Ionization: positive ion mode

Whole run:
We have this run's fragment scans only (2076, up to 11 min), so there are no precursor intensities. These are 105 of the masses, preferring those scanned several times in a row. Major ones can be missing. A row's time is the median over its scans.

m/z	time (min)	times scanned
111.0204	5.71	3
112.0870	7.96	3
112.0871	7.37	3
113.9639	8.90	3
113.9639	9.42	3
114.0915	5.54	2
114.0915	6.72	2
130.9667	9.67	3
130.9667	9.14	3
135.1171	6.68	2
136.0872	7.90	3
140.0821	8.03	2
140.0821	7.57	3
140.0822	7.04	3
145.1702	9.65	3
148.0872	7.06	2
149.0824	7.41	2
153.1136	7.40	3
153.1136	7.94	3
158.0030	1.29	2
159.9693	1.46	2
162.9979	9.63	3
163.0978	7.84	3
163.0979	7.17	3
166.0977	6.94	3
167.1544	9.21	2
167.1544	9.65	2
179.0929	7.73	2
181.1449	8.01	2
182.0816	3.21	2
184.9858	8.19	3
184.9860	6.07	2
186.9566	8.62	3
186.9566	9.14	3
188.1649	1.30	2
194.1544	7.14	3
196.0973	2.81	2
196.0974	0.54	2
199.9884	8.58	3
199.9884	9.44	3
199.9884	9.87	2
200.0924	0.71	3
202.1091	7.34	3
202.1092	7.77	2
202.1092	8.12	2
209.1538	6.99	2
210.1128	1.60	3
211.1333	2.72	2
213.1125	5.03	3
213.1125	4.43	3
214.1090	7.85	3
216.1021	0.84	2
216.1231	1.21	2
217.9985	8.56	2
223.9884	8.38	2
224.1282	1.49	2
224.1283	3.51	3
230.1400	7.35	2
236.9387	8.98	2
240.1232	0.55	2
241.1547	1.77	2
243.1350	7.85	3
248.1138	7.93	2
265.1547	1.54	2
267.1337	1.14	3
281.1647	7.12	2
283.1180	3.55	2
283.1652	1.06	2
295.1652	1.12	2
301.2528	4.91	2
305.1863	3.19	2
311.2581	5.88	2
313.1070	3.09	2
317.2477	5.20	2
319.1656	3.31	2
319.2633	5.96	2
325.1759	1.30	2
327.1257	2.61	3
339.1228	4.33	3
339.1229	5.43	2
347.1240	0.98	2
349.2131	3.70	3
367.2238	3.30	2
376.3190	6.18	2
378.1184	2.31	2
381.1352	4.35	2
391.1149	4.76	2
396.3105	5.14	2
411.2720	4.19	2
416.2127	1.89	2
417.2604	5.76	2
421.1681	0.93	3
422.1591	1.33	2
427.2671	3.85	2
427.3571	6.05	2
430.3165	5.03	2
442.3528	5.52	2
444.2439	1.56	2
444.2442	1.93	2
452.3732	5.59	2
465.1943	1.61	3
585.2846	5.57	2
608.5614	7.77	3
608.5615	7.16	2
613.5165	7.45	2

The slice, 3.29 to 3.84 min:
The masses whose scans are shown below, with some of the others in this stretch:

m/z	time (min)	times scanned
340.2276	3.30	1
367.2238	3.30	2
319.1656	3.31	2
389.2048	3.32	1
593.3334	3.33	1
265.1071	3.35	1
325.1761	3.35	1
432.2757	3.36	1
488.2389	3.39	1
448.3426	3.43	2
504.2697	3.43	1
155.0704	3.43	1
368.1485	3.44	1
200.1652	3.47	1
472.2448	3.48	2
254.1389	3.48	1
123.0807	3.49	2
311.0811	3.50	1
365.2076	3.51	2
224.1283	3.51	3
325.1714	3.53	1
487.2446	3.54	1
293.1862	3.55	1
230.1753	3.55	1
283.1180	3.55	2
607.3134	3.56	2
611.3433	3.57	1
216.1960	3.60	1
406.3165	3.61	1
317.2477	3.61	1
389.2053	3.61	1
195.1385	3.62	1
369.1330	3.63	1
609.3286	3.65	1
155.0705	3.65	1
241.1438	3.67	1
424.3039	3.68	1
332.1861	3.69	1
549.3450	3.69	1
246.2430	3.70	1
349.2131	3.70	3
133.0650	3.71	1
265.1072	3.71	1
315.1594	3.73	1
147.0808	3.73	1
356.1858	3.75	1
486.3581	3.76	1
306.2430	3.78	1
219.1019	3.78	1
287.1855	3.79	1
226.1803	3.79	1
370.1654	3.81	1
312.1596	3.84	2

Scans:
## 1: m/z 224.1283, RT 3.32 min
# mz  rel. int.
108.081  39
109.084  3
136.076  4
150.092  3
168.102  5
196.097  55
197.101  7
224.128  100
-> Best ion formula, uncertain: C12H18NO3+. Confidence 0.62.
Annotated peaks:
- 108.081 C7H10N+
- 136.076 C8H10NO+ (C4H8O2 lost)
- 150.092 C9H12NO+ (C3H6O2 lost)
- 168.102 C9H14NO2+ (C3H4O lost)
- 196.097 C10H14NO3+ (C2H4 lost)
- 224.128 precursor

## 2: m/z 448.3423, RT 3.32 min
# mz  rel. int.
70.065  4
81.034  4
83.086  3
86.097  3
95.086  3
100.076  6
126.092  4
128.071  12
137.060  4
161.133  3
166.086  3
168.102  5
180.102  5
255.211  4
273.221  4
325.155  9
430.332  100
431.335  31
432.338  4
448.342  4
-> Composition C27H46NO4+; not identified further. Confidence 0.96.
Annotated peaks:
- 70.065 C4H8N+
- 81.034 C5H5O+
- 100.076 C5H10NO+
- 126.092 C7H12NO+
- 128.071 C6H10NO2+
- 137.060 C8H9O2+
- 168.102 C9H14NO2+
- 180.102 C10H14NO2+
- 255.211 C19H27+
- 273.221 C19H29O+
- 430.332 C27H44NO3+ (H2O lost)
- 448.342 precursor

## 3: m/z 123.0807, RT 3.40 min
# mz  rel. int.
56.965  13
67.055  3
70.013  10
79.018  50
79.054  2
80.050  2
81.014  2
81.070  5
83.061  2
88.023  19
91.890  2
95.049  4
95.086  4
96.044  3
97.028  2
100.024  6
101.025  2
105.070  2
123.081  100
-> C8H11O+; most likely C8H10O as [M+H]+. No structure assigned. Confidence 0.98.
Annotated peaks:
- 67.055 C5H7+ (C3H4O lost)
- 79.018 C5H3O+ (C3H8 lost)
- 81.070 C6H9+ (C2H2O lost)
- 95.049 C6H7O+ (C2H4 lost)
- 95.086 C7H11+ (CO lost)
- 123.081 precursor

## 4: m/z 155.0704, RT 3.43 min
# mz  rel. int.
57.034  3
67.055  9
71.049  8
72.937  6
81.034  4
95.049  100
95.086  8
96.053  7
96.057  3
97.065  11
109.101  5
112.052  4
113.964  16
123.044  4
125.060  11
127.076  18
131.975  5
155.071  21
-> Composition C8H11O3+; not identified further. Confidence 1.00.
Annotated peaks:
- 67.055 C5H7+ (C3H4O3 lost)
- 71.049 C4H7O+ (C4H4O2 lost)
- 95.049 C6H7O+ (C2H4O2 lost)
- 97.065 C6H9O+ (C2H2O2 lost)
- 125.060 C7H9O2+ (CH2O lost)
- 127.076 C7H11O2+ (CO lost)
- 155.071 precursor

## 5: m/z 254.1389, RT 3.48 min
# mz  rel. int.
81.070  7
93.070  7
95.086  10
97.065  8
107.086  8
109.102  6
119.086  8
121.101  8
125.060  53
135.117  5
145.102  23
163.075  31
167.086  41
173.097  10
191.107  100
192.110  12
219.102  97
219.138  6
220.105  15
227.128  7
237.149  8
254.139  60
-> C13H20NO4+; most likely C13H16O4 as [M+NH4]+. No structure assigned. Confidence 0.95.
Chance of each structure for C13H16O4 [M+NH4]+:
- 0.27 Ibuprofen carboxy acid, CC(Cc1ccc(C(C)C(=O)O)cc1)C(=O)O
- 0.09 CC(=CC1CC2CC1C1C(=O)OCC21)C(=O)O
- 0.07 CC(=CC1CC2CC1C1COC(=O)C21)C(=O)O
- 0.04 O=C1CCCC(=O)C1CC1C(=O)CCCC1=O
- 0.53 something else
Annotated peaks:
- 81.070 C6H9+
- 93.070 C7H9+
- 95.086 C7H11+
- 97.065 C6H9O+
- 107.086 C8H11+
- 109.102 C8H13+
- 119.086 C9H11+
- 121.101 C9H13+
- 125.060 C7H9O2+
- 135.117 C10H15+
- 145.102 C11H13+
- 163.075 C10H11O2+ (C3H9NO2 lost)
- 173.097 C12H13O+
- 191.107 C12H15O2+ (CH5NO2 lost)
- 219.102 C13H15O3+ (H2O + NH3 lost)
- 227.128 C12H19O4+ (HCN lost)
- 254.139 precursor

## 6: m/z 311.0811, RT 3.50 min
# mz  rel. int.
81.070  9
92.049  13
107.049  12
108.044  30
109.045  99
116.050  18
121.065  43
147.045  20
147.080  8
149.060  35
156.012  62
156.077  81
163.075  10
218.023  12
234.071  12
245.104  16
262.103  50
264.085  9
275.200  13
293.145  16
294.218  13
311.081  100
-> Composition C12H15N4O4S+; not identified further. Confidence 1.00. Likely class: Benzene and substituted derivatives.
Annotated peaks:
- 81.070 C6H9+
- 92.049 C6H6N+
- 107.049 C7H7O+
- 108.044 C6H6NO+
- 116.050 C8H6N+
- 121.065 C8H9O+
- 147.045 C9H7O2+
- 147.080 C10H11O+
- 149.060 C9H9O2+
- 156.012 C6H6NO2S+
- 156.077 C6H10N3O2+
- 163.075 C10H11O2+
- 218.023 C6H8N3O4S+ (C6H7N lost)
- 245.104 C12H13N4O2+ (H2O2S lost)
- 311.081 precursor

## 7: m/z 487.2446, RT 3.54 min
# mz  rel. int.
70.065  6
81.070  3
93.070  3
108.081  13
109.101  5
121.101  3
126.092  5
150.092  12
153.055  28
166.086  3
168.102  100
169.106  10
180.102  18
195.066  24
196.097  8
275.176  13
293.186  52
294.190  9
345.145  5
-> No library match. Formula candidates: C26H35N2O7+, score 0.24. Low-mass fragments fit 153.055 C8H9O3+, 150.092 C9H12NO+, 108.081 C7H10N+, 70.065 C4H8N+.

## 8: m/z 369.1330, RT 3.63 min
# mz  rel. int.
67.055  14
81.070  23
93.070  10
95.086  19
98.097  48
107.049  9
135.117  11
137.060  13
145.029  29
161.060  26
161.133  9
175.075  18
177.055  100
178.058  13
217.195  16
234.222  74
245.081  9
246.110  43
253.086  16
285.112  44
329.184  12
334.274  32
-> Composition C21H21O6+; not identified further. Confidence 0.97.
Chance of each structure for C21H20O6 [M+H]+:
- 0.22 curcumin, COc1cc(C=CC(=O)CC(=O)C=Cc2ccc(O)c(OC)c2)ccc1O
- 0.05 COc1ccc(C=CC(=O)CC(=O)C=Cc2cccc(O)c2OC)cc1O
- 0.04 COc1cc(C=CC(=O)CC(=O)C=Cc2ccc(O)c(CO)c2)ccc1O
- 0.03 1,7-bis(3-hydroxy-4-methoxyphenyl)hepta-1,6-diene-3,5-dione, COc1ccc(C=CC(=O)CC(=O)C=Cc2ccc(OC)c(O)c2)cc1O
- 0.03 COc1ccc(C=CC(=O)CC(=O)C=Cc2ccc(O)c(OC)c2)c(O)c1
- 0.63 something else
Annotated peaks:
- 67.055 C5H7+
- 81.070 C6H9+
- 93.070 C7H9+
- 95.086 C7H11+
- 107.049 C7H7O+
- 135.117 C10H15+
- 137.060 C8H9O2+
- 145.029 C9H5O2+
- 161.060 C10H9O2+
- 175.075 C11H11O2+
- 177.055 C10H9O3+
- 245.081 C14H13O4+
- 253.086 C16H13O3+
- 285.112 C17H17O4+ (C4H4O2 lost)

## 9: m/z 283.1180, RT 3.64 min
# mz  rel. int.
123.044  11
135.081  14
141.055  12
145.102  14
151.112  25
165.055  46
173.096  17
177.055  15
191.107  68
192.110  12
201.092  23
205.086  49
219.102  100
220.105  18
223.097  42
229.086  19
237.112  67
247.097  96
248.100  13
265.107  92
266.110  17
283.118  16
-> C14H19O6+; most likely C14H18O6 as [M+H]+. No structure assigned. Confidence 0.95.
Annotated peaks:
- 123.044 C7H7O2+
- 135.081 C9H11O+
- 141.055 C7H9O3+
- 145.102 C11H13+
- 151.112 C10H15O+
- 165.055 C9H9O3+
- 173.096 C12H13O+
- 177.055 C10H9O3+
- 191.107 C12H15O2+ (C2H4O4 lost)
- 201.092 C13H13O2+
- 205.086 C12H13O3+ (C2H6O3 lost)
- 219.102 C13H15O3+ (CH2O2 + H2O lost)
- 223.097 C12H15O4+ (C2H4O2 lost)
- 229.086 C14H13O3+ (3 H2O lost)
- 237.112 C13H17O4+ (CH2O2 lost)
- 247.097 C14H15O4+ (2 H2O lost)
- 265.107 C14H17O5+ (H2O lost)
- 283.118 precursor

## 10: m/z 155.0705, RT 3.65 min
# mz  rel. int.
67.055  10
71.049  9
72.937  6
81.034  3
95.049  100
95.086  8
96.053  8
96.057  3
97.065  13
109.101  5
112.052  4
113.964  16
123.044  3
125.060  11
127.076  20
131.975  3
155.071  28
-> Composition C8H11O3+; not identified further. Confidence 1.00.
Annotated peaks:
- 67.055 C5H7+ (C3H4O3 lost)
- 71.049 C4H7O+ (C4H4O2 lost)
- 95.049 C6H7O+ (C2H4O2 lost)
- 97.065 C6H9O+ (C2H2O2 lost)
- 125.060 C7H9O2+ (CH2O lost)
- 127.076 C7H11O2+ (CO lost)
- 155.071 precursor

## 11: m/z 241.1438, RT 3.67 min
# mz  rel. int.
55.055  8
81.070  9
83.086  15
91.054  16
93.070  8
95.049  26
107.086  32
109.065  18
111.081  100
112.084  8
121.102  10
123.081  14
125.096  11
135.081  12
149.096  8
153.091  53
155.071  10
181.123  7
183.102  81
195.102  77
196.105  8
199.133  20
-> C13H21O4+; most likely C13H20O4 as [M+H]+. No structure assigned. Confidence 0.95.
Annotated peaks:
- 55.055 C4H7+
- 81.070 C6H9+
- 83.086 C6H11+
- 91.054 C7H7+
- 93.070 C7H9+
- 95.049 C6H7O+
- 107.086 C8H11+
- 109.065 C7H9O+
- 111.081 C7H11O+
- 121.102 C9H13+
- 123.081 C8H11O+
- 125.096 C8H13O+
- 135.081 C9H11O+
- 149.096 C10H13O+ (C3H8O3 lost)
- 153.091 C9H13O2+ (C4H8O2 lost)
- 155.071 C8H11O3+ (C5H10O lost)
- 181.123 C11H17O2+ (C2H4O2 lost)
- 183.102 C10H15O3+ (C3H6O lost)
- 195.102 C11H15O3+ (C2H6O lost)
- 199.133 C11H19O3+ (C2H2O lost)

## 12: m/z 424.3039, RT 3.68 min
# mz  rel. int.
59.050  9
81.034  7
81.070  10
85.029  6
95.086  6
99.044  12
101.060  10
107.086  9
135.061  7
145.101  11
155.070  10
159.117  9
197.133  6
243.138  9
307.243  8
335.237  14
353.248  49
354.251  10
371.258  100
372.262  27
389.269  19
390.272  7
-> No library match. Formula: undetermined. Low-mass fragments fit 159.117 C12H15+, 155.070 C8H11O3+, 145.101 C11H13+, 107.086 C8H11+, 101.060 C5H9O2+, 99.044 C5H7O2+, 95.086 C7H11+, 85.029 C4H5O2+, 81.070 C6H9+, 81.034 C5H5O+, 59.050 C3H7O+.

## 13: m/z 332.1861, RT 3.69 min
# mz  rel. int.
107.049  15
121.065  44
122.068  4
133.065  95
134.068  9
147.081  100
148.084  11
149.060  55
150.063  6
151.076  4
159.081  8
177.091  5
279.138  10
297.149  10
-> C19H26NO4+; most likely C19H22O4 as [M+NH4]+. No structure assigned. Confidence 0.98.
Chance of each structure for C19H22O4 [M+NH4]+:
- 0.10 Platyphyllonol, O=C(CCc1ccc(O)cc1)CC(O)CCc1ccc(O)cc1
- 0.07 O=C(CCc1cccc(O)c1)CC(O)CCc1ccc(O)cc1 (in silico)
- 0.83 something else
Annotated peaks:
- 107.049 C7H7O+
- 121.065 C8H9O+
- 133.065 C9H9O+
- 147.081 C10H11O+
- 149.060 C9H9O2+
- 151.076 C9H11O2+
- 159.081 C11H11O+
- 177.091 C11H13O2+
- 279.138 C19H19O2+ (2 H2O + NH3 lost)
- 297.149 C19H21O3+ (H2O + NH3 lost)

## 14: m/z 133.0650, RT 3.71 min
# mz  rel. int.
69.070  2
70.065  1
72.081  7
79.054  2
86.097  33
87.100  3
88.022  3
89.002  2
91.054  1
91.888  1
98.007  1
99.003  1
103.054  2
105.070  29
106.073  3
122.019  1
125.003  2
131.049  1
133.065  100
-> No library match. Formula: undetermined. Losses from the precursor: CO to 105.070. Low-mass fragments fit 105.070 C8H9+, 86.097 C5H12N+, 79.054 C6H7+, 72.081 C4H10N+. Possible markers: 86.097 (leucine or isoleucine immonium).

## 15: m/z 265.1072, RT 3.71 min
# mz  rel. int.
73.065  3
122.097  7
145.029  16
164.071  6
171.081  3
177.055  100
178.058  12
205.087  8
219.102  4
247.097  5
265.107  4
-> Composition C14H17O5+; not identified further. Confidence 1.00.
Annotated peaks:
- 145.029 C9H5O2+
- 177.055 C10H9O3+ (C4H8O2 lost)
- 205.087 C12H13O3+ (C2H4O2 lost)
- 247.097 C14H15O4+ (H2O lost)
- 265.107 precursor

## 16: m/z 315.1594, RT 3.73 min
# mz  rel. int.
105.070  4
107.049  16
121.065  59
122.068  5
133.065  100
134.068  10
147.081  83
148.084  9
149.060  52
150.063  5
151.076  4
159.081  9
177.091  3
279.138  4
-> Appears at about the same time as scan 13, and the two masses fit one molecule, C19H22O4, as [M+NH4]+ there and [M+H]+ here. That would make the ion C19H23O4+.
Annotated peaks:
- 105.070 C8H9+
- 107.049 C7H7O+
- 121.065 C8H9O+
- 133.065 C9H9O+
- 147.081 C10H11O+
- 149.060 C9H9O2+
- 159.081 C11H11O+
- 279.138 C19H19O2+ (2 H2O lost)

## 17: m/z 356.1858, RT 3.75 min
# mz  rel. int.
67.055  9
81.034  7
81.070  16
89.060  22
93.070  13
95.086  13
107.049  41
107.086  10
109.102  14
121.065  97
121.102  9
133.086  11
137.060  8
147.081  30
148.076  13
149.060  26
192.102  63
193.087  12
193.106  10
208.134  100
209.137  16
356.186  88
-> Composition C21H26NO4+; not identified further. Confidence 1.00.
Annotated peaks:
- 67.055 C5H7+
- 81.034 C5H5O+
- 81.070 C6H9+
- 93.070 C7H9+
- 95.086 C7H11+
- 107.049 C7H7O+
- 107.086 C8H11+
- 109.102 C8H13+
- 121.065 C8H9O+
- 121.102 C9H13+
- 137.060 C8H9O2+
- 147.081 C10H11O+
- 148.076 C9H10NO+
- 149.060 C9H9O2+
- 192.102 C11H14NO2+
- 193.087 C11H13O3+
- 208.134 C12H18NO2+
- 356.186 precursor

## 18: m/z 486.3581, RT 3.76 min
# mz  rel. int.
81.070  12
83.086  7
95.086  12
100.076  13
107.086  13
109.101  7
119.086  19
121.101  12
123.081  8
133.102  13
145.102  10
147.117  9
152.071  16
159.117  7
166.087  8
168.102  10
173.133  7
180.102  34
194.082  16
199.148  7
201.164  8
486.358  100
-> Composition C30H48NO4+; not identified further. Confidence 0.97.
Annotated peaks:
- 81.070 C6H9+
- 83.086 C6H11+
- 95.086 C7H11+
- 100.076 C5H10NO+
- 107.086 C8H11+
- 109.101 C8H13+
- 119.086 C9H11+
- 121.101 C9H13+
- 123.081 C8H11O+
- 133.102 C10H13+
- 145.102 C11H13+
- 147.117 C11H15+
- 152.071 C8H10NO2+
- 159.117 C12H15+
- 166.087 C9H12NO2+
- 168.102 C9H14NO2+
- 173.133 C13H17+
- 180.102 C10H14NO2+
- 194.082 C10H12NO3+
- 199.148 C15H19+
- 201.164 C15H21+
- 486.358 precursor

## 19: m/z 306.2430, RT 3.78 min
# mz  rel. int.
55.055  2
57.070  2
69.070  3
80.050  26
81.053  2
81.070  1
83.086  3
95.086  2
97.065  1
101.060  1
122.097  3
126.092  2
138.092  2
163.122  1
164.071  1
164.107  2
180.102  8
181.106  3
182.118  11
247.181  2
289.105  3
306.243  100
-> Composition C19H32NO2+; not identified further. Confidence 0.99.
Chance of each structure for C19H32NO2 [M]+:
- 0.11 14-pyridin-1-ium-1-yltetradecanoic acid, O=C(O)CCCCCCCCCCCCC[n+]1ccccc1
- 0.89 something else
Annotated peaks:
- 55.055 C4H7+
- 57.070 C4H9+
- 69.070 C5H9+
- 80.050 C5H6N+
- 81.070 C6H9+
- 83.086 C6H11+
- 95.086 C7H11+
- 97.065 C6H9O+
- 101.060 C5H9O2+
- 122.097 C8H12N+
- 126.092 C7H12NO+
- 138.092 C8H12NO+
- 164.071 C9H10NO2+
- 164.107 C10H14NO+
- 180.102 C10H14NO2+
- 182.118 C10H16NO2+
- 306.243 precursor

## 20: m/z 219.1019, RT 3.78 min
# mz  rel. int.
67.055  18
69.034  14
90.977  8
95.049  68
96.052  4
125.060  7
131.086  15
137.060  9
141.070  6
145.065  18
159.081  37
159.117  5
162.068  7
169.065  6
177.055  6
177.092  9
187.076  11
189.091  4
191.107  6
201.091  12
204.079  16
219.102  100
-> C13H15O3+; most likely C13H14O3 as [M+H]+. No structure assigned. Confidence 0.85.
Annotated peaks:
- 67.055 C5H7+
- 69.034 C4H5O+
- 95.049 C6H7O+
- 125.060 C7H9O2+ (C6H6O lost)
- 131.086 C10H11+ (C3H4O3 lost)
- 137.060 C8H9O2+ (C5H6O lost)
- 141.070 C11H9+ (C2H6O3 lost)
- 145.065 C10H9O+ (C3H6O2 lost)
- 159.081 C11H11O+ (C2H4O2 lost)
- 162.068 C10H10O2+•
- 169.065 C12H9O+
- 177.055 C10H9O3+ (C3H6 lost)
- 177.092 C11H13O2+ (C2H2O lost)
- 187.076 C12H11O2+ (CH4O lost)
- 189.091 C12H13O2+ (CH2O lost)
- 191.107 C12H15O2+ (CO lost)
- 201.091 C13H13O2+ (H2O lost)
- 204.079 C12H12O3+•
- 219.102 precursor

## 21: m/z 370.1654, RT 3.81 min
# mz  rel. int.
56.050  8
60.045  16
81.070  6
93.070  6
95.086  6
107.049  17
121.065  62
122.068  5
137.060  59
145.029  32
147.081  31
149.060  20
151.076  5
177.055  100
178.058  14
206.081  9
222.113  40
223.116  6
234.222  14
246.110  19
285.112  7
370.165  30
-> Composition C21H24NO5+; not identified further. Confidence 0.99.
Annotated peaks:
- 56.050 C3H6N+
- 60.045 C2H6NO+
- 81.070 C6H9+
- 93.070 C7H9+
- 95.086 C7H11+
- 107.049 C7H7O+
- 121.065 C8H9O+
- 137.060 C8H9O2+
- 145.029 C9H5O2+
- 147.081 C10H11O+
- 149.060 C9H9O2+
- 151.076 C9H11O2+
- 177.055 C10H9O3+
- 206.081 C11H12NO3+
- 222.113 C12H16NO3+
- 285.112 C17H17O4+ (C4H7NO lost)
- 370.165 precursor

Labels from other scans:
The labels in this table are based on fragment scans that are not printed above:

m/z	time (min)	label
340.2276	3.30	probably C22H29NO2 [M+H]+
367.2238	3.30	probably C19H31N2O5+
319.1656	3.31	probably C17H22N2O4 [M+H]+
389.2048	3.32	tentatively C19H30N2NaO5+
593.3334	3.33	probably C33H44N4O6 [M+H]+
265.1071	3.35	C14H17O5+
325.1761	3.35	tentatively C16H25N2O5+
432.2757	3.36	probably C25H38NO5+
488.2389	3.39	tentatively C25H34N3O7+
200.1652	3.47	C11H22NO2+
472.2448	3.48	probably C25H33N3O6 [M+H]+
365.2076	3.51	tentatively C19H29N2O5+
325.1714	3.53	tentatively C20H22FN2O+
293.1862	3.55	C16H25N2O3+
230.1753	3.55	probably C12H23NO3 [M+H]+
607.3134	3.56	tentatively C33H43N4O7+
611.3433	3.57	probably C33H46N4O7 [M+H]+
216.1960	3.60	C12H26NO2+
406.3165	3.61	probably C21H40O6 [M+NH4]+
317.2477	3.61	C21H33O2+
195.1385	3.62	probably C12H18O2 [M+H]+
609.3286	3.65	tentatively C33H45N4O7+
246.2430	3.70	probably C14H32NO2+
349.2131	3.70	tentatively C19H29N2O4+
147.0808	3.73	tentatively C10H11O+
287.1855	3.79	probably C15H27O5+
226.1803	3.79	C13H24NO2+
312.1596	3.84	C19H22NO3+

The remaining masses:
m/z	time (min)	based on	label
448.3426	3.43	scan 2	C27H46NO4+
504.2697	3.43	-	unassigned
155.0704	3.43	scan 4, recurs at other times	C8H11O3+ (perhaps background, or a peak's tail)
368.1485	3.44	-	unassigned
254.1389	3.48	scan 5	probably C13H16O4 [M+NH4]+
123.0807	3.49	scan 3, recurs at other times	probably C8H10O [M+H]+ (perhaps background, or a peak's tail)
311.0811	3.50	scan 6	C12H15N4O4S+
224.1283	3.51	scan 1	tentatively C12H18NO3+
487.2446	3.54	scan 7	unassigned
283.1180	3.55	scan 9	probably C14H18O6 [M+H]+
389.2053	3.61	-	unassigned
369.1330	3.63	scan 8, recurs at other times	C21H21O6+ (perhaps background, or a peak's tail)
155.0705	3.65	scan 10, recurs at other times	C8H11O3+ (perhaps background, or a peak's tail)
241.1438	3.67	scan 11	probably C13H20O4 [M+H]+
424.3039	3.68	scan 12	unassigned
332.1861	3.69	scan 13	probably C19H22O4 [M+NH4]+
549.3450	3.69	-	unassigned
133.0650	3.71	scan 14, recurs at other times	unassigned (perhaps background, or a peak's tail)
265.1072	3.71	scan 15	C14H17O5+
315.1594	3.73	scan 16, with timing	probably [M+H]+ of the molecule that gives 332.1861 (C19H22O4)
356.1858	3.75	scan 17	C21H26NO4+
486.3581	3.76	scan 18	C30H48NO4+
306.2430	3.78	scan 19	C19H32NO2+
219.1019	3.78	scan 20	probably C13H14O3 [M+H]+
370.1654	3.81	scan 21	C21H24NO5+

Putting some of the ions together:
- At 3.69 min, 2 masses probably come from one molecule, C19H22O4: 332.1861 [M+NH4]+ and 315.1594 [M+H]+.